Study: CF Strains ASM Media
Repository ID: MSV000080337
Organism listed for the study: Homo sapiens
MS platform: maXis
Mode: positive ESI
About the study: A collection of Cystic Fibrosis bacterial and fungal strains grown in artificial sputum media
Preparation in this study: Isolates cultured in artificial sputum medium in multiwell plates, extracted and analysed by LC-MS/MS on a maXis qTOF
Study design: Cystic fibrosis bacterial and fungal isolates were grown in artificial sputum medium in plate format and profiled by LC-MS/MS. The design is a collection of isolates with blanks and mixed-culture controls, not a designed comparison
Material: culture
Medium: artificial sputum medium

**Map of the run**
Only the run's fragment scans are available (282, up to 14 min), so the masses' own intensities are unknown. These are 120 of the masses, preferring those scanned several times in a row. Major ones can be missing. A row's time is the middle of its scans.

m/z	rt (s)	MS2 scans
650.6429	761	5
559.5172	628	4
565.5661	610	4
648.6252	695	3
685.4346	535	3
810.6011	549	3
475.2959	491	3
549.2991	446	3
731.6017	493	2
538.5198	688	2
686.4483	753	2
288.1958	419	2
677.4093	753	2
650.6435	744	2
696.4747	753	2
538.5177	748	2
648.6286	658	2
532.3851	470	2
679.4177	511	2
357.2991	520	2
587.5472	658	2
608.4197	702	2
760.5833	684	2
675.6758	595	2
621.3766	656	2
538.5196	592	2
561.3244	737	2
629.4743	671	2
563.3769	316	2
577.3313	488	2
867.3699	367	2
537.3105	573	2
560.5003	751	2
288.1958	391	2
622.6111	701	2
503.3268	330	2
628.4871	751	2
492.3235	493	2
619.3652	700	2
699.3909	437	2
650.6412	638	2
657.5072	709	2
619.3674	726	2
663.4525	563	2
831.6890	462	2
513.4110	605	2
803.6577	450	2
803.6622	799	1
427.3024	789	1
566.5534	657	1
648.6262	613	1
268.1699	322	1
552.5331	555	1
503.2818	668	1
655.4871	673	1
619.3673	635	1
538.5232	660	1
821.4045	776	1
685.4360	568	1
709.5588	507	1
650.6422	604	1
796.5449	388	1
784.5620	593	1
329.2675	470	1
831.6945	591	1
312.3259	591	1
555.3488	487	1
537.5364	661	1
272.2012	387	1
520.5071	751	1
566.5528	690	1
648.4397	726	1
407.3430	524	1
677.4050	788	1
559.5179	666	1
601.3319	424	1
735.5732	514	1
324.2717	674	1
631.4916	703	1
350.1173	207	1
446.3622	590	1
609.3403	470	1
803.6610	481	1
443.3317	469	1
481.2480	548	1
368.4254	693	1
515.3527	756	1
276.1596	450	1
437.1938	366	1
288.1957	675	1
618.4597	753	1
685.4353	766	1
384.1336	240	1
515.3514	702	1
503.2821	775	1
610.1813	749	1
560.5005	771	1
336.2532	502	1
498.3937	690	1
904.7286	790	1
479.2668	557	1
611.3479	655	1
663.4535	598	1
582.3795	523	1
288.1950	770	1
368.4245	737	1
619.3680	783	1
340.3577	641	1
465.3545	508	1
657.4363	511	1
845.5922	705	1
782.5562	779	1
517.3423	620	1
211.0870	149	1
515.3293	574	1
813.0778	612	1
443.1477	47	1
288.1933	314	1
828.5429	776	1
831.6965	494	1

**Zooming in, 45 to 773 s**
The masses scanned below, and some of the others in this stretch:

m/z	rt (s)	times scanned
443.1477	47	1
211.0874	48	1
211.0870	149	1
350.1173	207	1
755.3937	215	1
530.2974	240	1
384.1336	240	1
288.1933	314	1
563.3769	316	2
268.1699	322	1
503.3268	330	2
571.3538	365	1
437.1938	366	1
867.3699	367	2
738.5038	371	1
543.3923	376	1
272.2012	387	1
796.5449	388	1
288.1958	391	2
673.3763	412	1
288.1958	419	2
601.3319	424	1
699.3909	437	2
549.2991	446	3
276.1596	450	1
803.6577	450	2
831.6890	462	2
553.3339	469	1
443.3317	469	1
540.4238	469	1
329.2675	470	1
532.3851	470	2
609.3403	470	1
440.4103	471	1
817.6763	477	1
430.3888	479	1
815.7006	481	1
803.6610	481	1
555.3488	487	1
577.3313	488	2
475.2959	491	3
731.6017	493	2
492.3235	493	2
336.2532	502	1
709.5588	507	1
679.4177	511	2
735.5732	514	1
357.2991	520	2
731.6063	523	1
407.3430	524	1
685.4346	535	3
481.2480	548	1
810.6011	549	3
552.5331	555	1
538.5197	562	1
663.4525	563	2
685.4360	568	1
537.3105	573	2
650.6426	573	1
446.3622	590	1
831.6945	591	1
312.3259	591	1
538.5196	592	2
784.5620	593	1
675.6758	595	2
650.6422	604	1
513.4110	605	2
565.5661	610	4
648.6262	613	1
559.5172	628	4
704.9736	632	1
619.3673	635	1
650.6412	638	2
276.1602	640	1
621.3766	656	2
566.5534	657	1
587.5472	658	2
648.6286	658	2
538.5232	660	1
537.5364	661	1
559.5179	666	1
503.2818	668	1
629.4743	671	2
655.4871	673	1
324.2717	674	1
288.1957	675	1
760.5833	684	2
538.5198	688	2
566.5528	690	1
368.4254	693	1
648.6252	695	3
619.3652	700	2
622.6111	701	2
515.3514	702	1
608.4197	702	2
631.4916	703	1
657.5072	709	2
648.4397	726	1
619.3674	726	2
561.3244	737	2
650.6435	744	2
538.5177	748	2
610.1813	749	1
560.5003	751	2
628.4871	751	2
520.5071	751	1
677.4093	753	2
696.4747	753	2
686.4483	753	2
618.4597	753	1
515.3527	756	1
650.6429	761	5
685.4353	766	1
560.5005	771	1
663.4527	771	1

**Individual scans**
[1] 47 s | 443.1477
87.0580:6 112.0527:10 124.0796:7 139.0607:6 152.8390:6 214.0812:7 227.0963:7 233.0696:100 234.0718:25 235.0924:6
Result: Likely Pyocyanin, C[n+]1c2ccccc2nc2c([O-])cccc21 (C13H10N2O, [2M+Na]+). Likely class: Diazanaphthalenes. Another ion of the same compound would help confirm this.
Annotated peaks:
m/z 139.0607 C5H7N4O+

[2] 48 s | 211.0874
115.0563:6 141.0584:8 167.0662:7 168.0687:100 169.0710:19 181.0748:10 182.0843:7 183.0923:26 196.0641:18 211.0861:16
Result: Comes out with scan 1, and the two masses fit one molecule, C13H10N2O, as [2M+Na]+ there and [M+H]+ here. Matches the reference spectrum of Pyocyanin. Formula C13H10N2O, ion [M+H]+, structure Cn1c2cccc(=O)c-2nc2ccccc21. Could also be 2-Methoxyphenazine (COc1ccc2nc3ccccc3nc2c1). Compound class: Organoheterocyclic compounds > Diazanaphthalenes.
Annotated peaks:
m/z 181.0748 C12H9N2+ (CH2O lost)
m/z 183.0923 C12H11N2+ (CO lost)
m/z 211.0861 C13H11N2O+ (precursor)

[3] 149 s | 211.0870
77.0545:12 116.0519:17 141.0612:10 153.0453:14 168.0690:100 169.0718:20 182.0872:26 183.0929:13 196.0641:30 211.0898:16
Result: Likely formula C13H10N2O ([M+H]+, ion C13H11N2O+).
Annotated peaks:
m/z 183.0929 C12H11N2+ (CO lost)
Ranked candidates:
1-Methoxyphenazine, COc1cccc2nc3ccccc3nc12 as [M+H]+ 0.06
C[n+]1c2ccccc2nc2cc(O)ccc21 as [M]+ 0.05
Pyocyanin, C[n+]1c2ccccc2nc2c([O-])cccc21 as [M+H]+ 0.05
not listed 0.84

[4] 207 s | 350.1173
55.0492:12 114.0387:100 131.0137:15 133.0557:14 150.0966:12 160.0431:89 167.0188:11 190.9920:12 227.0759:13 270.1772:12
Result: Ion formula probably C16H20N3O4S+. Some main peaks are unassigned, so the spectrum may be mixed.

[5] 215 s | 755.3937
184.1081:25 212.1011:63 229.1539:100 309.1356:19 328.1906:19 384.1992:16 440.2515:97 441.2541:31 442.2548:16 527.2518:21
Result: No confident match or formula.

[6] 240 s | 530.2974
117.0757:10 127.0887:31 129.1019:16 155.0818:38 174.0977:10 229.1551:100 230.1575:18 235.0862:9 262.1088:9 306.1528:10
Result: Ion formula probably C27H40N5O6+.
Annotated peaks:
m/z 129.1019 C6H13N2O+
m/z 155.0818 C7H11N2O2+
m/z 174.0977 C5H12N5O2+
m/z 229.1551 C11H21N2O3+
m/z 235.0862 C15H11N2O+
Ranked candidates for C27H39N5O6 [M+H]+:
CCC(C)C(NC(=O)C1CCCN1C(=O)C(Cc1ccccc1)NC(=O)C1CCCN1C(=O)CN)C(=O)O 0.18
CC(C)CC(NC(=O)C1CCCN1C(=O)C(Cc1ccccc1)NC(=O)C1CCCN1C(=O)CN)C(=O)O 0.11
CC=C(NC(=O)C(C)N)C(=O)NC(Cc1ccccc1)C(=O)N1CCCC1C(=O)NC(CC(C)C)C(=O)O (in silico) 0.05
not listed 0.66

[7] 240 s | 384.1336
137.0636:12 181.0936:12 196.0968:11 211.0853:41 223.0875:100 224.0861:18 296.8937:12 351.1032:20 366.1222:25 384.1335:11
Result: Precursor loses H2O to 366.1222.

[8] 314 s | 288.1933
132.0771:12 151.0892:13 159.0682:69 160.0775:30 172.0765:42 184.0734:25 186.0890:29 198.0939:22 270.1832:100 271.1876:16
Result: Composition C18H26NO2+; not identified further. This scan alone may not settle the call.
Annotated peaks:
m/z 172.0765 C11H10NO+ (C7H16O lost)
m/z 270.1832 C18H24NO+ (H2O lost)

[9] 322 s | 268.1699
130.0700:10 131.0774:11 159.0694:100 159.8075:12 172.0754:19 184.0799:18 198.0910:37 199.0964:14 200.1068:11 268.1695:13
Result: Ion formula probably C18H22NO+. This scan alone may not settle the call.

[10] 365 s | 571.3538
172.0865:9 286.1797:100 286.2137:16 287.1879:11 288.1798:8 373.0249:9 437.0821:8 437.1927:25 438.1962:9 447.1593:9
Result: Ion formula probably C36H47N2O4+. Another ion of the same compound would help confirm this.
Annotated peaks:
m/z 286.1797 C18H24NO2+

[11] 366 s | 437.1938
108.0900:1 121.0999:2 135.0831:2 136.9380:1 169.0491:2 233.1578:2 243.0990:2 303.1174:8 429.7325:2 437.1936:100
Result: Ion formula probably C24H30NaO6+.

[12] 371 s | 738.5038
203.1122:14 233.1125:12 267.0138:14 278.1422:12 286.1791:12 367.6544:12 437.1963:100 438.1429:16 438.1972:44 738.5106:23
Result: Ion formula probably C41H73NO8P+. This scan alone may not settle the call.

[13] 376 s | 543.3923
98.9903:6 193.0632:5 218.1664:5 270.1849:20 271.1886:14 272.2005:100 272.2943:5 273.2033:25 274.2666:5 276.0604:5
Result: Ion formula probably C36H51N2O2+. This scan alone may not settle the call.
Annotated peaks:
m/z 270.1849 C18H24NO+
m/z 272.2005 C18H26NO+
m/z 272.2943 C17H38NO+

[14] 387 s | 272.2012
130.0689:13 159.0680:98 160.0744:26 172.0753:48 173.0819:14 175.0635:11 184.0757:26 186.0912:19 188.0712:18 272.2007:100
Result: Likely 2-Nonylquinolin-4(1h)-One, CCCCCCCCCc1cc(=O)c2ccccc2[nH]1 or a close isomer (C18H25NO, [M+H]+). Likely class: Quinolines and derivatives.
Annotated peaks:
m/z 160.0744 C10H10NO+ (C8H16 lost)
m/z 172.0753 C11H10NO+ (C7H16 lost)
m/z 186.0912 C12H12NO+ (C6H14 lost)
m/z 272.2007 C18H26NO+ (precursor)
Ranked candidates for C18H25NO [M+H]+:
2-Nonylquinolin-4(1h)-One, CCCCCCCCCc1cc(=O)c2ccccc2[nH]1 0.43
not listed 0.57

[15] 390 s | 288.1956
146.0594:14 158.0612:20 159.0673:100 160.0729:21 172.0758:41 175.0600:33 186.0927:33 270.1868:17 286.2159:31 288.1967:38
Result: Composition C18H26NO2+; not identified further. Likely class: Quinolines and derivatives.
Annotated peaks:
m/z 146.0594 C9H8NO+ (C9H18O lost)
m/z 158.0612 C10H8NO+ (C8H18O lost)
m/z 172.0758 C11H10NO+ (C7H16O lost)
m/z 186.0927 C12H12NO+ (C6H14O lost)
m/z 270.1868 C18H24NO+ (H2O lost)
m/z 288.1967 C18H26NO2+ (precursor)

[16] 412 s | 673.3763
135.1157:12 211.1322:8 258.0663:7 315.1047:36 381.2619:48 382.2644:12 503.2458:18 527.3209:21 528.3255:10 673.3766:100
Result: Ion formula probably C32H58NaO13+.
Annotated peaks:
m/z 315.1047 C12H20NaO8+
m/z 673.3766 C32H58NaO13+ (precursor)
Ranked candidates for C32H58O13 [M+Na]+:
Rha-Rha-C10-C10, CCCCCCCC(CC(=O)O)OC(=O)CC(CCCCCCC)OC1OC(C)C(O)C(O)C1OC1OC(C)C(O)C(O)C1O 0.38
CCCCCCCC(CC(=O)O)OC(=O)CC(CCCCCCC)OC1OC(C)C(O)C(OC2OC(C)C(O)C(O)C2O)C1O 0.05
CC1OC(OC2C(OCCCCCCCCCC(=O)OCCCCCCCCCC(=O)O)OC(C)C(O)C2O)C(O)C(O)C1O 0.03
not listed 0.54

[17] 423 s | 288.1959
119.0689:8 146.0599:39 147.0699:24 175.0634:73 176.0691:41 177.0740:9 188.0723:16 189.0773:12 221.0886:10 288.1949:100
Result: Composition C18H26NO2+; not identified further. Likely class: Quinolines and derivatives.
Annotated peaks:
m/z 146.0599 C9H8NO+ (C9H18O lost)
m/z 176.0691 C10H10NO2+ (C8H16 lost)
m/z 188.0723 C11H10NO2+ (C7H16 lost)
m/z 288.1949 C18H26NO2+ (precursor)

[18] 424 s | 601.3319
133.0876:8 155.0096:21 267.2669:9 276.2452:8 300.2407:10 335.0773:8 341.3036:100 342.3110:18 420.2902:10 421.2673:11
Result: Likely the lipid LPI 18:0 (C27H53O12P, [M+H]+).
Annotated peaks:
m/z 155.0096 C3H8O5P+
m/z 267.2669 C18H35O+
m/z 341.3036 C21H41O3+

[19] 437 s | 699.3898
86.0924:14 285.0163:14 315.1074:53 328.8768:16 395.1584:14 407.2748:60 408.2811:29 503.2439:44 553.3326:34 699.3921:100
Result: Likely formula C34H60O13 ([M+Na]+, ion C34H60NaO13+). Likely class: Fatty Acyls. This scan alone may not settle the call.
Annotated peaks:
m/z 407.2748 C22H40NaO5+
m/z 503.2439 C22H40NaO11+ (C12H20O2 lost)
m/z 553.3326 C28H50NaO9+ (C6H10O4 lost)
m/z 699.3921 C34H60NaO13+ (precursor)
Ranked candidates for C34H60O13 [M+Na]+:
CCCCCCCC=CC(CC(=O)O)OC(=O)CC(CCCCCCC)OC1OC(C)C(O)C(O)C1OC1OC(C)C(O)C(O)C1O (in silico) 0.11
not listed 0.89

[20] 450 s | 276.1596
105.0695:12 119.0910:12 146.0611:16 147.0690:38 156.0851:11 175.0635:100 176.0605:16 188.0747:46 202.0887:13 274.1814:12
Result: Likely formula C16H21NO3 ([M+H]+, ion C16H22NO3+).
Annotated peaks:
m/z 105.0695 C8H9+ (C8H13NO3 lost)
m/z 146.0611 C9H8NO+ (C7H14O2 lost)

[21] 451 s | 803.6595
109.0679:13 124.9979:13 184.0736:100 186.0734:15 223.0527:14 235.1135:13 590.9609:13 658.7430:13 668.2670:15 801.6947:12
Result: Composition C45H92N2O7P+; not identified further. This scan alone may not settle the call.
Annotated peaks:
m/z 124.9979 C4HN2O3+
m/z 184.0736 C5H15NO4P+
m/z 235.1135 C17H15O+

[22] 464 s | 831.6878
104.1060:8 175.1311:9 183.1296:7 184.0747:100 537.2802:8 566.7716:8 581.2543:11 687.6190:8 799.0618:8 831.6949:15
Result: Ion formula probably C47H96N2O7P+. This scan alone may not settle the call.
Annotated peaks:
m/z 104.1060 C5H14NO+
m/z 831.6949 C47H96N2O7P+ (precursor)

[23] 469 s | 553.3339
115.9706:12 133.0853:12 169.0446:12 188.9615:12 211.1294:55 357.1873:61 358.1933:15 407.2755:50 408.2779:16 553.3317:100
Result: Likely formula C28H50O9 ([M+Na]+, ion C28H50NaO9+). Likely class: Fatty Acyls. This scan alone may not settle the call.
Annotated peaks:
m/z 133.0853 C6H13O3+
m/z 211.1294 C10H20NaO3+
m/z 357.1873 C16H30NaO7+ (C12H20O2 lost)
m/z 407.2755 C22H40NaO5+ (C6H10O4 lost)
m/z 553.3317 C28H50NaO9+ (precursor)
Ranked candidates for C28H50O9 [M+Na]+:
CCCCCCC=CCC(CC(=O)OC(CCCCCCC)CC(=O)O)OC1OC(C)C(O)C(O)C1O 0.11
CCCCCCCC=CC(CC(=O)O)OC(=O)CC(CCCCCCC)OC1OC(C)C(O)C(O)C1O (in silico) 0.10
not listed 0.79

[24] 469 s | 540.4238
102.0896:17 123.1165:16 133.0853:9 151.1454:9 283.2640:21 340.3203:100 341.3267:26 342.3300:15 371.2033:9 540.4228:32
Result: Ion formula probably C31H58NO6+. This scan alone may not settle the call.
Annotated peaks:
m/z 123.1165 C9H15+
m/z 283.2640 C18H35O2+
m/z 340.3203 C21H42NO2+
m/z 540.4228 C31H58NO6+ (precursor)

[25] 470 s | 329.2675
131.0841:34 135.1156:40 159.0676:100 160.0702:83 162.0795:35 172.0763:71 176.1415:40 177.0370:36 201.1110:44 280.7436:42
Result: Ion formula probably C22H34NO+. What was isolated is the M+1 isotope of that ion.

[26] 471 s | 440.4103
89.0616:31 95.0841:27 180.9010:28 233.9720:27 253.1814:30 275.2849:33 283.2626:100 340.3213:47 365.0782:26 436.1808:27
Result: Ion formula probably C27H54NO3+.

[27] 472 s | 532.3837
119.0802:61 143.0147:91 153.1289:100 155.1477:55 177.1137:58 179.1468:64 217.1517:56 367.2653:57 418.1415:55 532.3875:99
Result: Fragments with one fitting formula: 119.0802 C4H11N2O2+.

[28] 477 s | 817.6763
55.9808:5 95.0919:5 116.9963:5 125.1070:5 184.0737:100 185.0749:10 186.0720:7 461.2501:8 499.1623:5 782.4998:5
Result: Ion formula probably C46H94N2O7P+.
Annotated peaks:
m/z 125.1070 C7H13N2+
m/z 184.0737 C5H15NO4P+

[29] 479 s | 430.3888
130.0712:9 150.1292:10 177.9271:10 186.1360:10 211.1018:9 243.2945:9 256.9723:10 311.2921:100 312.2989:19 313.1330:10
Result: Ion formula probably C25H52NO4+.
Annotated peaks:
m/z 311.2921 C20H39O2+ (C5H13NO2 lost)

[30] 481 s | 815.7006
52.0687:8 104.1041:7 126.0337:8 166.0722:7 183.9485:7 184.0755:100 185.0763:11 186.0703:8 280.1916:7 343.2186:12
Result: Likely the lipid SM 42:1;O2 (C47H95N2O6P, [M+H]+).
Annotated peaks:
m/z 184.0755 C12H10NO+
m/z 280.1916 C16H26NO3+

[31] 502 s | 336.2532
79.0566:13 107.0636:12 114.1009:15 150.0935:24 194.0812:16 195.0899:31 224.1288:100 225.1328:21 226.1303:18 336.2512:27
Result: Composition C20H34NO3+; not identified further. Likely class: Fatty Acyls.
Annotated peaks:
m/z 194.0812 C10H12NO3+ (C10H22 lost)
m/z 224.1288 C12H18NO3+ (C8H16 lost)
m/z 336.2512 C20H34NO3+ (precursor)

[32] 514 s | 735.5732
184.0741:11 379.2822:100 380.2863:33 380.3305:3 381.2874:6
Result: Composition C42H80NaO8+; not identified further. Likely class: Glycerolipids.

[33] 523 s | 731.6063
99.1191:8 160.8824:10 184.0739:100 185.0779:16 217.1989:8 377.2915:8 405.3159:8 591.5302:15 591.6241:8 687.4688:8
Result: [M+H]+ of SM 36:1;O2, C41H83N2O6P (rule-based lipid annotation).
Annotated peaks:
m/z 184.0739 C5H15NO4P+
m/z 405.3159 C22H46O4P+

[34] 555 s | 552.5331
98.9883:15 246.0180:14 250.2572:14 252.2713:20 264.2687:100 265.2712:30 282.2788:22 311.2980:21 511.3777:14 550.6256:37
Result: ceramide; Cer 18:1;O2/17:0; C35H69NO3; [M+H]+.
Annotated peaks:
m/z 264.2687 C18H34N+
m/z 282.2788 C18H36NO+

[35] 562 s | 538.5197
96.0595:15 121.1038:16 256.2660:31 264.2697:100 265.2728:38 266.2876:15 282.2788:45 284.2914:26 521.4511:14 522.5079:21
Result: Level 3: Cer 18:1;O2/16:0 | C34H67NO3 | [M+H]+.
Annotated peaks:
m/z 264.2697 C18H34N+
m/z 282.2788 C18H36NO+

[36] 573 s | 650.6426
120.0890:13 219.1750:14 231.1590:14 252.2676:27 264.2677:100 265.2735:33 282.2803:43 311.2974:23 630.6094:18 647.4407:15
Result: ceramide; Cer 18:1;O2/24:0; C42H83NO3; [M+H]+.
Annotated peaks:
m/z 219.1750 C15H23O+
m/z 252.2676 C17H34N+
m/z 264.2677 C18H34N+
m/z 282.2803 C18H36NO+

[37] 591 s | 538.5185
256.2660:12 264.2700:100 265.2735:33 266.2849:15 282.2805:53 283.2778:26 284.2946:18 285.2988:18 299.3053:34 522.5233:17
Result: Lipid: Cer 18:1;O2/16:0 (C34H67NO3, [M+H]+).
Annotated peaks:
m/z 264.2700 C18H34N+
m/z 266.2849 C18H36N+
m/z 282.2805 C18H36NO+
m/z 284.2946 C18H38NO+

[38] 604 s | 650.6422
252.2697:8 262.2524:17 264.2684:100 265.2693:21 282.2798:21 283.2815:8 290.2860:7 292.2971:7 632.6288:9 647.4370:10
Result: Level 3: Cer 18:1;O2/24:0 | C42H83NO3 | [M+H]+.
Annotated peaks:
m/z 252.2697 C17H34N+
m/z 262.2524 C18H32N+
m/z 264.2684 C18H34N+
m/z 282.2798 C18H36NO+
m/z 290.2860 C20H36N+
m/z 632.6288 C42H82NO2+ (H2O lost)

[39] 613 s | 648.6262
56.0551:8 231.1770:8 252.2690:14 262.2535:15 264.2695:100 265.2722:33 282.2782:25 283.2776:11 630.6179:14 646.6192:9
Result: Cer 18:1;O2/24:1, C42H81NO3, [M+H]+; ceramide by its class-specific fragments.
Annotated peaks:
m/z 252.2690 C17H34N+
m/z 262.2535 C18H32N+
m/z 264.2695 C18H34N+
m/z 282.2782 C18H36NO+
m/z 630.6179 C42H80NO2+ (H2O lost)

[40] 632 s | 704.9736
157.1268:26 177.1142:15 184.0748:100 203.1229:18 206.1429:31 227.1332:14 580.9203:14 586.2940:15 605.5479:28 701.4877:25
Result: Best formula C18H21BrF2N4O16 as [M+K]+; not identified further.

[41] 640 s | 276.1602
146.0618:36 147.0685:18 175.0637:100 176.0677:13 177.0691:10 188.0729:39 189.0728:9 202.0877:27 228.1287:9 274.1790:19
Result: Likely formula C16H21NO3 ([M+H]+, ion C16H22NO3+). Likely class: Quinolines and derivatives.
Annotated peaks:
m/z 177.0691 C14H9+
m/z 202.0877 C12H12NO2+ (C4H10O lost)
Ranked candidates for C16H21NO3 [M+H]+:
3-hydroxy-2-(7-hydroxyheptyl)-1H-quinolin-4-one, OCCCCCCCc1nc2ccccc2c(O)c1O (in silico) 0.11
CCCC(O)CCCc1nc2ccccc2c(O)c1O (in silico) 0.03
not listed 0.86

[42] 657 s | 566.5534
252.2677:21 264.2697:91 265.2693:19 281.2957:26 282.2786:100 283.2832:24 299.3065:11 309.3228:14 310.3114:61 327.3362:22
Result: ceramide; Cer 18:1;O2/18:0; C36H71NO3; [M+H]+. Double-bond positions are not determined.
Annotated peaks:
m/z 252.2677 C17H34N+
m/z 264.2697 C18H34N+
m/z 282.2786 C18H36NO+
m/z 310.3114 C20H40NO+

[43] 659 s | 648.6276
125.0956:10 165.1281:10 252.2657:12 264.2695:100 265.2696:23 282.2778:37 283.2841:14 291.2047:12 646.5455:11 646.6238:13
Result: [M+H]+ of Cer 18:1;O2/24:1, C42H81NO3 (rule-based lipid annotation).
Annotated peaks:
m/z 125.0956 C8H13O+
m/z 165.1281 C11H17O+
m/z 264.2695 C18H34N+
m/z 282.2778 C18H36NO+

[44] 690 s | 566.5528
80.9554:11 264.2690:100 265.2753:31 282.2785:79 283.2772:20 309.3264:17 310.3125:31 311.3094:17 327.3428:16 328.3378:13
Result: Fragments are those of a ceramide. Mass fits Cer 18:1;O2/18:0, C36H71NO3, as [M+H]+.
Annotated peaks:
m/z 264.2690 C18H34N+
m/z 282.2785 C18H36NO+
m/z 310.3125 C20H40NO+

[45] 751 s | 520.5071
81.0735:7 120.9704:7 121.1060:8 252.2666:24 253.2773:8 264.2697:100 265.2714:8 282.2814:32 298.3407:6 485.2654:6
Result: Lipid: Cer 18:1;O2/16:0 (C34H67NO3, [M+H-H2O]+).
Annotated peaks:
m/z 252.2666 C17H34N+
m/z 264.2697 C18H34N+
m/z 282.2814 C18H36NO+

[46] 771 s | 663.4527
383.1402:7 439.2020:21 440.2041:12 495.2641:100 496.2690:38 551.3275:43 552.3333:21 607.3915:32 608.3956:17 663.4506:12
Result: Putatively Tris(2,4-di-tert-butylphenyl)phosphate (C42H63O4P, [M+H]+): CC(C)(C)c1ccc(OP(=O)(Oc2ccc(C(C)(C)C)cc2C(C)(C)C)Oc2ccc(C(C)(C)C)cc2C(C)(C)C)c(C(C)(C)C)c1. Class: Organic acids and derivatives > Organic phosphoric acids and derivatives.
Annotated peaks:
m/z 383.1402 C22H24O4P+
m/z 439.2020 C26H32O4P+
m/z 495.2641 C30H40O4P+ (C12H24 lost)
m/z 551.3275 C34H48O4P+ (C8H16 lost)
m/z 607.3915 C38H56O4P+ (C4H8 lost)
m/z 663.4506 C42H64O4P+ (precursor)

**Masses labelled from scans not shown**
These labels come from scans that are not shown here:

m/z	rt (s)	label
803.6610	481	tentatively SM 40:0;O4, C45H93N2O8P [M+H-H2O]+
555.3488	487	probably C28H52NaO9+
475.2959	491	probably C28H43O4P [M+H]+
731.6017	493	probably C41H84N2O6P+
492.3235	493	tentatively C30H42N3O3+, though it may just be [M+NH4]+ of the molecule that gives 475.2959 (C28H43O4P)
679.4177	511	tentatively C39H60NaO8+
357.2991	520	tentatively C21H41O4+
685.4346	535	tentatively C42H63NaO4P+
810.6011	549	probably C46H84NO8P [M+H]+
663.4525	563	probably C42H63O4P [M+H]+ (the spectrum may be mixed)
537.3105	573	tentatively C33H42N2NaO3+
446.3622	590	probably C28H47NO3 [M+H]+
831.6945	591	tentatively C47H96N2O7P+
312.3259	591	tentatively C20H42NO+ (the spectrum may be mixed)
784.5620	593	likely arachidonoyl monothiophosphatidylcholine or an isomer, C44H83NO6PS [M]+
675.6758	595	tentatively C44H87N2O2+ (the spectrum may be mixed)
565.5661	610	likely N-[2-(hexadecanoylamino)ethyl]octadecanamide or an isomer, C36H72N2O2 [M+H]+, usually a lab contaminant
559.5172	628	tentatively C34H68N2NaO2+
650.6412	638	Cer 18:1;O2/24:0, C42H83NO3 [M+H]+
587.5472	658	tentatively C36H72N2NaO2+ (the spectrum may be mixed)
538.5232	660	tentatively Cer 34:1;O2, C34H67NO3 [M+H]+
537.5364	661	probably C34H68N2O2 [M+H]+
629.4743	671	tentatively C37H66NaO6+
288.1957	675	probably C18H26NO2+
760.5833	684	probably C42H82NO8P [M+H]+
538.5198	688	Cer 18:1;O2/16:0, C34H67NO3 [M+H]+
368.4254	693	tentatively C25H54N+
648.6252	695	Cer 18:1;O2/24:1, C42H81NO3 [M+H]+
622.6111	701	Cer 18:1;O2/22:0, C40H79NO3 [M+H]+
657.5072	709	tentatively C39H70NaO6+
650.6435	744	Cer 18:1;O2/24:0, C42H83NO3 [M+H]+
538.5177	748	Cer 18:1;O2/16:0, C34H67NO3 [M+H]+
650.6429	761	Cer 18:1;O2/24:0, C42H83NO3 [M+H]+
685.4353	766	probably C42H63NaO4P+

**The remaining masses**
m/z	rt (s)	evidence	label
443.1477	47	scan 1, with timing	probably [2M+Na]+ of the molecule that gives 211.0874 (putatively Pyocyanin or an isomer)
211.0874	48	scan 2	putatively Pyocyanin or an isomer, C13H10N2O [M+H]+
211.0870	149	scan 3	probably C13H10N2O [M+H]+
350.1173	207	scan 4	tentatively C16H20N3O4S+ (the spectrum may be mixed)
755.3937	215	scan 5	unassigned
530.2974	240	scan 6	tentatively C27H40N5O6+
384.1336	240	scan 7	unassigned
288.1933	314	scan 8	probably C18H26NO2+
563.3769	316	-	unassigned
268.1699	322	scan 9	tentatively C18H22NO+
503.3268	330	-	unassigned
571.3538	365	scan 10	tentatively C36H47N2O4+
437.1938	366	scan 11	tentatively C24H30NaO6+
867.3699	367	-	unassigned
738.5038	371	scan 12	tentatively C41H73NO8P+
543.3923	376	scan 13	tentatively C36H51N2O2+
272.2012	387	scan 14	likely 2-Nonylquinolin-4(1h)-One or an isomer, C18H25NO [M+H]+
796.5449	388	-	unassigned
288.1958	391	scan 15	C18H26NO2+
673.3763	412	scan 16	tentatively C32H58NaO13+
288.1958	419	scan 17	C18H26NO2+
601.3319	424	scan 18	likely LPI 18:0, C27H53O12P [M+H]+
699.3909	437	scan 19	probably C34H60O13 [M+Na]+
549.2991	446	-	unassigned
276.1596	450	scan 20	probably C16H21NO3 [M+H]+
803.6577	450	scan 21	probably C45H92N2O7P+
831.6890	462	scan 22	tentatively C47H96N2O7P+
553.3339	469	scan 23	probably C28H50O9 [M+Na]+
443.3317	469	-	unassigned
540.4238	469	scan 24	tentatively C31H58NO6+
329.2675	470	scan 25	perhaps an isotope peak of C22H34NO+
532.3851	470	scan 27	unassigned
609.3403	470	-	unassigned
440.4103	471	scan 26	tentatively C27H54NO3+
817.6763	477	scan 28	tentatively C46H94N2O7P+
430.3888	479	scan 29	tentatively C25H52NO4+
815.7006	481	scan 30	likely SM 42:1;O2, C47H95N2O6P [M+H]+
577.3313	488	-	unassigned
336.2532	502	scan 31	C20H34NO3+
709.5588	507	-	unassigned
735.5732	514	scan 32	C42H80NaO8+
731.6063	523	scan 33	SM 36:1;O2, C41H83N2O6P [M+H]+
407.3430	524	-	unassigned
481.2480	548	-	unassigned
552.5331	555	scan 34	Cer 18:1;O2/17:0, C35H69NO3 [M+H]+
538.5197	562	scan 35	Cer 18:1;O2/16:0, C34H67NO3 [M+H]+
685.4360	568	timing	probably [M+Na]+ of the molecule that gives 663.4525 (C42H63O4P)
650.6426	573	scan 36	Cer 18:1;O2/24:0, C42H83NO3 [M+H]+
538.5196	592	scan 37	Cer 18:1;O2/16:0, C34H67NO3 [M+H]+
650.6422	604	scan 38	Cer 18:1;O2/24:0, C42H83NO3 [M+H]+
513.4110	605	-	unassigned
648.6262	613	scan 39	Cer 18:1;O2/24:1, C42H81NO3 [M+H]+
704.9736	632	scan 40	probably C18H21BrF2N4O16 [M+K]+
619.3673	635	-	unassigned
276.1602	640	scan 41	probably C16H21NO3 [M+H]+
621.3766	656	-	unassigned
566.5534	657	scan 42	Cer 18:1;O2/18:0, C36H71NO3 [M+H]+
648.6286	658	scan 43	Cer 18:1;O2/24:1, C42H81NO3 [M+H]+
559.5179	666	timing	probably [M+Na]+ of the molecule that gives 537.5364 (C34H68N2O2)
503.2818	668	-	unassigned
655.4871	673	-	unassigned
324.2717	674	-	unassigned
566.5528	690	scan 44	Cer 18:1;O2/18:0, C36H71NO3 [M+H]+
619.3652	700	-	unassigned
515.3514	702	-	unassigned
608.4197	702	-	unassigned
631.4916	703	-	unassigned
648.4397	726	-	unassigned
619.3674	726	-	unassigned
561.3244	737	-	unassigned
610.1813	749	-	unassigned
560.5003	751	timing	probably [M+Na]+ of the molecule that gives 538.5177 (Cer 18:1;O2/16:0)
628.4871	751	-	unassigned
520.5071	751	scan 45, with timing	probably [M+H-H2O]+ of the molecule that gives 538.5177 (Cer 18:1;O2/16:0)
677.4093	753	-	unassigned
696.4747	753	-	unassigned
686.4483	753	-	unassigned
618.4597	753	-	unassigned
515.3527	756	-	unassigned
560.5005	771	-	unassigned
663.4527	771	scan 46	putatively Tris(2,4-di-tert-butylphenyl)phosphate, C42H63O4P [M+H]+, usually a lab contaminant

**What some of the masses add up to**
- At 48 s, 2 masses probably come from one molecule, putatively Pyocyanin or an isomer (C13H10N2O): 211.0874 [M+H]+ and 443.1477 [2M+Na]+.
- At 563 s, 2 masses probably come from one molecule, C42H63O4P: 663.4525 [M+H]+ and 685.4360 [M+Na]+.
- At 661 s, 2 masses probably come from one molecule, C34H68N2O2: 537.5364 [M+H]+ and 559.5179 [M+Na]+.
- At 748 s, 3 masses probably come from one molecule, Cer 18:1;O2/16:0 (C34H67NO3): 538.5177 [M+H]+, 560.5003 [M+Na]+ and 520.5071 [M+H-H2O]+.